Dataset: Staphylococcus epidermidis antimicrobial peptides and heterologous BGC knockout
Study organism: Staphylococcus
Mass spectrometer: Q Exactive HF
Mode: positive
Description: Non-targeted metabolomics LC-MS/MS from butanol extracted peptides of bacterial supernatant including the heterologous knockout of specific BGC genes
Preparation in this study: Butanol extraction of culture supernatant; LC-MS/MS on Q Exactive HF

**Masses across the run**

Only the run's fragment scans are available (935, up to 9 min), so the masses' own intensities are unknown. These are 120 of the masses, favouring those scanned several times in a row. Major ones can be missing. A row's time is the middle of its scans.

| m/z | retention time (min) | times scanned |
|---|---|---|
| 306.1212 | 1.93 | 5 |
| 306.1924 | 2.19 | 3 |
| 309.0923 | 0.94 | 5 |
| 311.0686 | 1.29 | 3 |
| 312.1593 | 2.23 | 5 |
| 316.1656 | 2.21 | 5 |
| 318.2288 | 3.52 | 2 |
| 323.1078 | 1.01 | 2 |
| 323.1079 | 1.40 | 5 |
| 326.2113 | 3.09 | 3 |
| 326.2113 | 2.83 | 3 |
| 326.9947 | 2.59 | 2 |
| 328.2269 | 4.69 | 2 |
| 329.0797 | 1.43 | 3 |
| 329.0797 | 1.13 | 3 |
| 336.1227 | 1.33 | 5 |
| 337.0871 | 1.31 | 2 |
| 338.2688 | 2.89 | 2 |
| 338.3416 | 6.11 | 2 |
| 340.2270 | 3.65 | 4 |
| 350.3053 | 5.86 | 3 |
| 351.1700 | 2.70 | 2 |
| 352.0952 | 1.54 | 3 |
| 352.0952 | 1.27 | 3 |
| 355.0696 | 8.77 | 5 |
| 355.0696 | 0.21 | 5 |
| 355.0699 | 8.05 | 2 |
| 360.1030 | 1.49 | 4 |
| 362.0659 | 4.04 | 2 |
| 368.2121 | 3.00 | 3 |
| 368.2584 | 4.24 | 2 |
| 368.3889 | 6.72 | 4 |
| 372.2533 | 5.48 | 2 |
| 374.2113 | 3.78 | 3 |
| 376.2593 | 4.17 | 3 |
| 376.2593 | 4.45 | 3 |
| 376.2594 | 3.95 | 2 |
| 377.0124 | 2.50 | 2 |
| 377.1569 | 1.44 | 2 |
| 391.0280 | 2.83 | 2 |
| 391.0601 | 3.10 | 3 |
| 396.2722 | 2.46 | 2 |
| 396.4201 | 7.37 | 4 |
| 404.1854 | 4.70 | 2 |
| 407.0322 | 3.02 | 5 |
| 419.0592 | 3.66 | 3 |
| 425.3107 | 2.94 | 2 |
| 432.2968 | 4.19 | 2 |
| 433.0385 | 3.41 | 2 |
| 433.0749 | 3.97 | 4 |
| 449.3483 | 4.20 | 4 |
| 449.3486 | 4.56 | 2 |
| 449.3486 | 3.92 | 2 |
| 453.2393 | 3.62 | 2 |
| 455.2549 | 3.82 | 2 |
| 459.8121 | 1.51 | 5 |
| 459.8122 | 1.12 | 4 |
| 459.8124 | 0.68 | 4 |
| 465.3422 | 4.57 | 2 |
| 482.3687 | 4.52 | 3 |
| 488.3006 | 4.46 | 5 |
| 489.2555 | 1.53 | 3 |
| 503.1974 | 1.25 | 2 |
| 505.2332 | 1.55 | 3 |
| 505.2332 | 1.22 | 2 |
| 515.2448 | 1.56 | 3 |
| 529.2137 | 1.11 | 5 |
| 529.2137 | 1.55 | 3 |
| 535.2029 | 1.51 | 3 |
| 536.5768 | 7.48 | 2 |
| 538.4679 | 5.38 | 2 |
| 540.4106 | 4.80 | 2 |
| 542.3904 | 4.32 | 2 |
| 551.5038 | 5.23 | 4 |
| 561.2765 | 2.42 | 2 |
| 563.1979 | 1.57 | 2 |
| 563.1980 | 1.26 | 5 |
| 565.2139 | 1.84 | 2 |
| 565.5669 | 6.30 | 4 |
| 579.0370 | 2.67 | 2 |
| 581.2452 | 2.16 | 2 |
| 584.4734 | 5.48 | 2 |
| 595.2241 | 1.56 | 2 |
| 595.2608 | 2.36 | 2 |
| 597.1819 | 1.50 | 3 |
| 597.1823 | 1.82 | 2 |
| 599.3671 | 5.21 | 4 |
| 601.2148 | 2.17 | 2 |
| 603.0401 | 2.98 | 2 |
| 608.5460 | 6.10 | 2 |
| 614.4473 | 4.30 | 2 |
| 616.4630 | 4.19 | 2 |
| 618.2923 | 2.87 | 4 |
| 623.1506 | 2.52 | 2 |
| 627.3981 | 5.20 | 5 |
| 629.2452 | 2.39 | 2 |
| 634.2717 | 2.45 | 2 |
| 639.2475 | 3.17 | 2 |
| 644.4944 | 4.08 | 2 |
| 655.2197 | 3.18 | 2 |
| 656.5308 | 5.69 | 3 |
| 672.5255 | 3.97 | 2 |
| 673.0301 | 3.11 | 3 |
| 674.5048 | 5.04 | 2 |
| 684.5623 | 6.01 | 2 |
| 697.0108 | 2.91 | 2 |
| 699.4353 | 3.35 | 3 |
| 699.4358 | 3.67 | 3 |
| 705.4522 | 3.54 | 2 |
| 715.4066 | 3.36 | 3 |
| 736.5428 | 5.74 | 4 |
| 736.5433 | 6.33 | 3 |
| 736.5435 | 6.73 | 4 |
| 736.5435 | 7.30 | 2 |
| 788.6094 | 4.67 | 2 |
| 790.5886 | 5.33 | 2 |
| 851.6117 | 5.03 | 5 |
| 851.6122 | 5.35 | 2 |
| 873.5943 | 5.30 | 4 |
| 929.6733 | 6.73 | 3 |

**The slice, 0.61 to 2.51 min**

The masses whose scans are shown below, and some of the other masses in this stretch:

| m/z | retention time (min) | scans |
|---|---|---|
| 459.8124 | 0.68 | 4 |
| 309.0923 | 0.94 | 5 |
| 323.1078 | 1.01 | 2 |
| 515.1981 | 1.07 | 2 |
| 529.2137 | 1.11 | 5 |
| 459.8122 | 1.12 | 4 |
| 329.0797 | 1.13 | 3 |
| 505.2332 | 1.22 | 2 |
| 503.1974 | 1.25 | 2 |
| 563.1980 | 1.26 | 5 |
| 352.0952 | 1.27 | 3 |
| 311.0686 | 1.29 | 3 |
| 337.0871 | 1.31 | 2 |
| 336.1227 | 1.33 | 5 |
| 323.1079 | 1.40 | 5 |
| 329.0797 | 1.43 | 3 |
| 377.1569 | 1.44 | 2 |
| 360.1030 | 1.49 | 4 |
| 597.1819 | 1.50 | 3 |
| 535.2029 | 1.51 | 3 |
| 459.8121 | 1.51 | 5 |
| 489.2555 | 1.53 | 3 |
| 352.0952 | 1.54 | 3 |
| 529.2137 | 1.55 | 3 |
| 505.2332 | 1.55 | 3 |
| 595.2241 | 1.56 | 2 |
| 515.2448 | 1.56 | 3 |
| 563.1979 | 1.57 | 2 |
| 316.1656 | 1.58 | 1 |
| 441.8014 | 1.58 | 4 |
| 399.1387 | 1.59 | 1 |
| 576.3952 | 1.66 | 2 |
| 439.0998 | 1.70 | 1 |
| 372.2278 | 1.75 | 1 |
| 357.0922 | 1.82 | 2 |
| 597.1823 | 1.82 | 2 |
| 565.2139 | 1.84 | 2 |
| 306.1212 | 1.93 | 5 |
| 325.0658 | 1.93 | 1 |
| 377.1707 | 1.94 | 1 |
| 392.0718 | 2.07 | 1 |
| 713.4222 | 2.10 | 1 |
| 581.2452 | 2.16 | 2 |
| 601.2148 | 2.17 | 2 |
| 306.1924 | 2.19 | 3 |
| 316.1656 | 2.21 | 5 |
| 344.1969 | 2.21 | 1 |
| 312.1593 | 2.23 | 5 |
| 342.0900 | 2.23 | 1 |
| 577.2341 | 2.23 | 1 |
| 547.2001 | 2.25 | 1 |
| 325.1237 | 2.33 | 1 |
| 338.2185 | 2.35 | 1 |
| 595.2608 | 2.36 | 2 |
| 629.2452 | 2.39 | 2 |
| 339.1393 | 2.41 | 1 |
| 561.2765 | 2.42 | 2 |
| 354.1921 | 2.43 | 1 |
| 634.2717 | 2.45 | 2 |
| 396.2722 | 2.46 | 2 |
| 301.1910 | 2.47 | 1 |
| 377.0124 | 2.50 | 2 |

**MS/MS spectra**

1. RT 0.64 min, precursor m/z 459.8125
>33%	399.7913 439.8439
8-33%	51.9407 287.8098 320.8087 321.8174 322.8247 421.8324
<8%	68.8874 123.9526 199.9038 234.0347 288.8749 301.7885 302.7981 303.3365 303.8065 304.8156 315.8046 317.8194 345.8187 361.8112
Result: Reads as inorganic or metal-containing ion.

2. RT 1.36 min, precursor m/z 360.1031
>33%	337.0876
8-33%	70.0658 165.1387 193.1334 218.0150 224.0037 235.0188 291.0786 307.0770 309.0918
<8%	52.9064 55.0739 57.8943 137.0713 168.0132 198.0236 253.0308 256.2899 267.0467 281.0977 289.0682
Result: Low-mass fragments fit 137.0713 C7H9N2O+, 70.0658 C4H8N+. No confident formula. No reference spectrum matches.

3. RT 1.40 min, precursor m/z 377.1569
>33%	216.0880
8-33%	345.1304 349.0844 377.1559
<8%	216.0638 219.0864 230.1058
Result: Likely COC(=O)NC(CCc1c(C)nc2n(C)c3nc[nH]c3c(=O)n12)C(=O)OC (C16H20N6O5, [M+H]+).
Ranked candidates for C16H20N6O5 [M+H]+:
- COC(=O)NC(CCc1c(C)nc2n(C)c3nc[nH]c3c(=O)n12)C(=O)OC (73%)
- other (27%)

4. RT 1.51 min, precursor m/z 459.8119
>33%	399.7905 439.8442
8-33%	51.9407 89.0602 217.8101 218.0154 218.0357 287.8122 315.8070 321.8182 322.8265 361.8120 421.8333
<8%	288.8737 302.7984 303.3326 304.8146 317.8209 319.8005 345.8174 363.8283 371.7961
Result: Reads as inorganic or metal-containing ion.

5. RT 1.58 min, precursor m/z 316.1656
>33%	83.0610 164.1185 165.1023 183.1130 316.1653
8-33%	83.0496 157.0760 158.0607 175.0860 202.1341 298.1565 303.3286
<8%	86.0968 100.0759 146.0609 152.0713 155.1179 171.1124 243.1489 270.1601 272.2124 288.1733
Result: Assigned ions: 183.1130 C9H15N2O2+, 165.1023 C9H13N2O+, 164.1185 C9H14N3+, 83.0610 C4H7N2+. Composition C17H22N3O3+; not identified further.

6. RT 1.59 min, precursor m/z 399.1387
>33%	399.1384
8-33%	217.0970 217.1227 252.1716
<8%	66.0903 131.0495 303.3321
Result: [M+Na]+ of C16H20N6O5; best candidate, uncertain: COC(=O)NC(CCc1c(C)nc2n(C)c3nc[nH]c3c(=O)n12)C(=O)OC. This ion alone may not settle the call.

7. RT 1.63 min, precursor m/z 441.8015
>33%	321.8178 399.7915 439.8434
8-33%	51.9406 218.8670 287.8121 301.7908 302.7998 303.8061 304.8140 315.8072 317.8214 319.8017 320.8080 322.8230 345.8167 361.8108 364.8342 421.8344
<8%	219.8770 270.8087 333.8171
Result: Reads as inorganic or metal-containing ion.

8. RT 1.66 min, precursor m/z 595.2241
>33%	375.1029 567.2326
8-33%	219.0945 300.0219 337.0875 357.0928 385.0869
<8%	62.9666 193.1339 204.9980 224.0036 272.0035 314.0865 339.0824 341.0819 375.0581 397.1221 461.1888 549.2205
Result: Fragments: 567.2326 C31H33F2N2O6+, 385.0869 C24H14FO4+, 375.1029 C23H16FO4+, 357.0928 C23H14FO3+. Level 4: C32H32F2N2O7 | [M+H]+.

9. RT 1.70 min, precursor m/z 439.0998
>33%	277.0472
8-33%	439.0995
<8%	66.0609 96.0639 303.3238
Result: Losses from the precursor: C6H10O5 to 277.0472. Likely formula C21H20O9 ([M+Na]+, ion C21H20NaO9+).
Ranked candidates for C21H20O9 [M+Na]+:
- Daidzin, O=c1c(-c2ccc(O)cc2)coc2cc(OC3OC(CO)C(O)C(O)C3O)ccc12 (37%)
- other (63%)

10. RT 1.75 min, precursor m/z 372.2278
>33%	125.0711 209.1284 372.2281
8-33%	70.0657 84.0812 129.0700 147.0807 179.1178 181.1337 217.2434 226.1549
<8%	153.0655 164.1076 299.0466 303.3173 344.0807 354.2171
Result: Peaks explained: 209.1284 C11H17N2O2+, 147.0807 C10H11O+, 125.0711 C6H9N2O+, 70.0657 C4H8N+. Likely formula C21H29N3O3 ([M+H]+, ion C21H30N3O3+).

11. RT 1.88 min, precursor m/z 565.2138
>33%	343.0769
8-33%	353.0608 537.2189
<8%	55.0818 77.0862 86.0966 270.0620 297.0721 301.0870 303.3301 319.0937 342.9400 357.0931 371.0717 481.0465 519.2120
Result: Peaks explained: 537.2189 C31H32F3N2OS+, 353.0608 C21H12F3S+, 343.0769 C20H14F3S+. Formula C32H31F3N2O2S ([M+H]+), rings plus double bonds: 17. No structure assigned.

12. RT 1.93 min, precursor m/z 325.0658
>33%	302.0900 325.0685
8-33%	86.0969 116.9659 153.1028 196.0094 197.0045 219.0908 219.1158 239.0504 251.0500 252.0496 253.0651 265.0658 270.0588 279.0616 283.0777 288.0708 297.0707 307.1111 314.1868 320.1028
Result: Losses from the precursor: CO to 297.0707, CH2O2 to 279.0616. Low-mass fragments fit 86.0969 C5H12N+. No confident formula. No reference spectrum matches.

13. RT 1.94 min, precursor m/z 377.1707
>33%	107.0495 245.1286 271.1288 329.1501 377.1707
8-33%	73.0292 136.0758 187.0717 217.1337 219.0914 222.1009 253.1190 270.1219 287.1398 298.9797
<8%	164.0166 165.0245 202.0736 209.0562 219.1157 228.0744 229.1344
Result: Likely formula C19H24N2O6 ([M+H]+, ion C19H25N2O6+).

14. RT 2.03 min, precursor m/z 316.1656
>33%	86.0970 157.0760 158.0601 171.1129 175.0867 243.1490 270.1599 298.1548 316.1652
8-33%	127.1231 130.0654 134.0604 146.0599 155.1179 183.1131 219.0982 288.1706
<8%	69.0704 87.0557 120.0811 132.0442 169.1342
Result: Fragments: 175.0867 C10H11N2O+, 171.1129 C8H15N2O2+. C17H21N3O3, [M+H]+, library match (level 2). SMILES CC(C)CC1NC(=O)C2CC3(O)c4ccccc4NC3N2C1=O A positional isomer or stereoisomer could give the same spectrum.

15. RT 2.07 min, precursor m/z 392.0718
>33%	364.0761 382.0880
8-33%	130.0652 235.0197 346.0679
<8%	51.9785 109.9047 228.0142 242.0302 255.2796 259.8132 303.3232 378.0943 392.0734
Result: Losses from the precursor: CH2O2 to 346.0679. Low-mass fragments fit 130.0652 C9H8N+. No confident formula. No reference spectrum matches.

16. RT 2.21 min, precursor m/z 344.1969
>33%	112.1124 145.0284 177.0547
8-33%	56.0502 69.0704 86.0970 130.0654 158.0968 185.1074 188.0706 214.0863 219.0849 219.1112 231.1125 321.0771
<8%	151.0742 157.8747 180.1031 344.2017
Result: Assigned product ions: 177.0547 C10H9O3+, 145.0284 C9H5O2+, 112.1124 C7H14N+. Likely formula C19H25N3O3 ([M+H]+, ion C19H26N3O3+).

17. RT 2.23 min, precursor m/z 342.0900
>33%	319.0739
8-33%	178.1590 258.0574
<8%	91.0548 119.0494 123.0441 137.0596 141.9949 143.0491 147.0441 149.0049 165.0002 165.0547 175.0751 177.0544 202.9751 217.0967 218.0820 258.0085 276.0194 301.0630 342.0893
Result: Low-mass fragments fit 123.0441 C7H7O2+, 91.0548 C7H7+. No confident formula. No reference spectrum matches.

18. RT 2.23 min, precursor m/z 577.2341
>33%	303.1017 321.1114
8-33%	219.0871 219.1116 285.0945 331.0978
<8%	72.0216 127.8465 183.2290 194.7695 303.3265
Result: Formula candidates: C30H38N2NaO6S+ 0.19. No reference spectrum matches.

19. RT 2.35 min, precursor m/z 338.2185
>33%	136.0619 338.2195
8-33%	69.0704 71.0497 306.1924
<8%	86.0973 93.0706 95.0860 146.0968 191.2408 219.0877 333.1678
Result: Losses from the precursor: CH4O to 306.1924. Formula candidates: C16H28N5O3+ 0.69. Top candidate: [M+H]+ of C16H27N5O3. Under C16H28N5O3+: fragments: 306.1924 C15H24N5O2+, 136.0619 C5H6N5+, 71.0497 C4H7O+, 69.0704 C5H9+. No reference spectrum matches.

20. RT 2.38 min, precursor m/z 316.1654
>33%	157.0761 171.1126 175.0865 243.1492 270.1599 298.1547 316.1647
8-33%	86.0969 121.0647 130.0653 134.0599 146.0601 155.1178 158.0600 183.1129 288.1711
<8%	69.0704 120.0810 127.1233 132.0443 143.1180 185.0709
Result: Losses from the precursor: H2O to 298.1547, CO to 288.1711, CH2O2 to 270.1599. [M+H]+ of C17H21N3O3; a weak lead is CC(C)CC1NC(=O)C2CC3(O)c4ccccc4NC3N2C1=O or something close to it.

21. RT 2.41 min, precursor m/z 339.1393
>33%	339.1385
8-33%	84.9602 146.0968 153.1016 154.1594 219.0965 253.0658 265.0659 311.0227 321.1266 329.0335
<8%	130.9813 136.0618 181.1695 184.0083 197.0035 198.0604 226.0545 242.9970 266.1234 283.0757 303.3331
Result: Low-mass fragments fit 154.1594 C10H20N+, 146.0968 C10H12N+, 136.0618 C5H6N5+. No confident formula. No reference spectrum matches.

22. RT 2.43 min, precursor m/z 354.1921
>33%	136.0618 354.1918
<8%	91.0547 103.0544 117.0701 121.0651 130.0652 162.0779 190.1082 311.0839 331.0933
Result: Formula candidates: C19H24N5O2+ 0.75. Top candidate: [M+H]+ of C19H23N5O2. Under C19H24N5O2+: peaks explained: 136.0618 C5H6N5+, 130.0652 C9H8N+, 121.0651 C8H9O+, 91.0547 C7H7+. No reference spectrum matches.

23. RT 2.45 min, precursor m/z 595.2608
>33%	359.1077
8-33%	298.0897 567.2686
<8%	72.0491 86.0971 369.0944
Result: Losses from the precursor: CO to 567.2686. Low-mass fragments fit 86.0971 C5H12N+. No confident formula. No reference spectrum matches.

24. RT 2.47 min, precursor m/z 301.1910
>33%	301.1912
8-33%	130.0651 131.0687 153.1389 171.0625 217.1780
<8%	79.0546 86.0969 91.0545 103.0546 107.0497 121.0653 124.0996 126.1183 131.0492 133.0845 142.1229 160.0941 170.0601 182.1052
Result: Low-mass fragments fit 153.1389 C9H17N2+, 131.0492 C9H7O+, 130.0651 C9H8N+, 107.0497 C7H7O+, 103.0546 C8H7+. No confident formula. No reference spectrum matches.

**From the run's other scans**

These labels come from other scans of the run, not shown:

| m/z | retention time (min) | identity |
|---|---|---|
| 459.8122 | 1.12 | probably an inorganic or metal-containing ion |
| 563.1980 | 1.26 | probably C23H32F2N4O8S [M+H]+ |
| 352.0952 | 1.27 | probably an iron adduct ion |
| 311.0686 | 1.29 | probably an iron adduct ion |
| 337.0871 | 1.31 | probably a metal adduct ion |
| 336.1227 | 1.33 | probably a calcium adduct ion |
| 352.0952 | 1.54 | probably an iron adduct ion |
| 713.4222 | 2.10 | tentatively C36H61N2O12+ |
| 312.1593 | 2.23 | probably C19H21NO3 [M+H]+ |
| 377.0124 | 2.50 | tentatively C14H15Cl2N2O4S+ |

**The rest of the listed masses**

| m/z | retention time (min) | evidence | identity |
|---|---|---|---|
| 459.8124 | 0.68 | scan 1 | probably an inorganic or metal-containing ion |
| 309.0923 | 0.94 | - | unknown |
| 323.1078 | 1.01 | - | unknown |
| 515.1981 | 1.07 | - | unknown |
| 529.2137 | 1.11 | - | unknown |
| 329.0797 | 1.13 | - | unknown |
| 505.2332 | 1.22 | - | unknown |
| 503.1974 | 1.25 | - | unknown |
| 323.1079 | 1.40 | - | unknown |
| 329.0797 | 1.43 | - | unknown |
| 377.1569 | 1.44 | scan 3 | likely COC(=O)NC(CCc1c(C)nc2n(C)c3nc[nH]c3c(=O)n12)C(=O)OC, C16H20N6O5 [M+H]+ |
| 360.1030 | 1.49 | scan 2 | unknown |
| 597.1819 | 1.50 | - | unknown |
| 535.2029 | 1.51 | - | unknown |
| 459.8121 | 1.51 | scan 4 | probably an inorganic or metal-containing ion |
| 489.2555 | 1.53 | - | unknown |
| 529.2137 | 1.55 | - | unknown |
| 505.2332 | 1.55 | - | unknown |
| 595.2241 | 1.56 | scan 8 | probably C32H32F2N2O7 [M+H]+ |
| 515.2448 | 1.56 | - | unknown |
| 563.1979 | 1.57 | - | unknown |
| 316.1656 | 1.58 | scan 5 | C17H22N3O3+ |
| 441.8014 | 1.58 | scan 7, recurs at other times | probably an inorganic or metal-containing ion (perhaps background, or a peak's tail) |
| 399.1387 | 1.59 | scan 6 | tentatively COC(=O)NC(CCc1c(C)nc2n(C)c3nc[nH]c3c(=O)n12)C(=O)OC, C16H20N6O5 [M+Na]+ |
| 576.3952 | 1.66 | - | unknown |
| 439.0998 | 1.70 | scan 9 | probably C21H20O9 [M+Na]+ |
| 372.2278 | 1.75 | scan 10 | probably C21H29N3O3 [M+H]+ |
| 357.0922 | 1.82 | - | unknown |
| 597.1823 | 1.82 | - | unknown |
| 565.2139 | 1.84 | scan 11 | probably C32H31F3N2O2S [M+H]+ |
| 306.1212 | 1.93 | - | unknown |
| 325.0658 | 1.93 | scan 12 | unknown |
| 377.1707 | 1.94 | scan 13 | probably C19H24N2O6 [M+H]+ |
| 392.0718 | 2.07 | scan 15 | unknown |
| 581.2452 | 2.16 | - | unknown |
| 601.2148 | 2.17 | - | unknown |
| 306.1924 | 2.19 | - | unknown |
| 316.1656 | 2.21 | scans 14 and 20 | putatively CC(C)CC1NC(=O)C2CC3(O)c4ccccc4NC3N2C1=O or an isomer, C17H21N3O3 [M+H]+ |
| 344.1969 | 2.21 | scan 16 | probably C19H25N3O3 [M+H]+ |
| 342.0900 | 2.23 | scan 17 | unknown |
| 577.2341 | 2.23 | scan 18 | unknown |
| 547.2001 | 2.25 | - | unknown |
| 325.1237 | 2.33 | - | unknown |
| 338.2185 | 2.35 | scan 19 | unknown |
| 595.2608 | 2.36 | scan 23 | unknown |
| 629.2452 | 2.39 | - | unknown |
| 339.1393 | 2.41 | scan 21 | unknown |
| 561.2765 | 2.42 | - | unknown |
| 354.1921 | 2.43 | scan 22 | unknown |
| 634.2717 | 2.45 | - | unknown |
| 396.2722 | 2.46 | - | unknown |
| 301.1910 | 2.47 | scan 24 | unknown |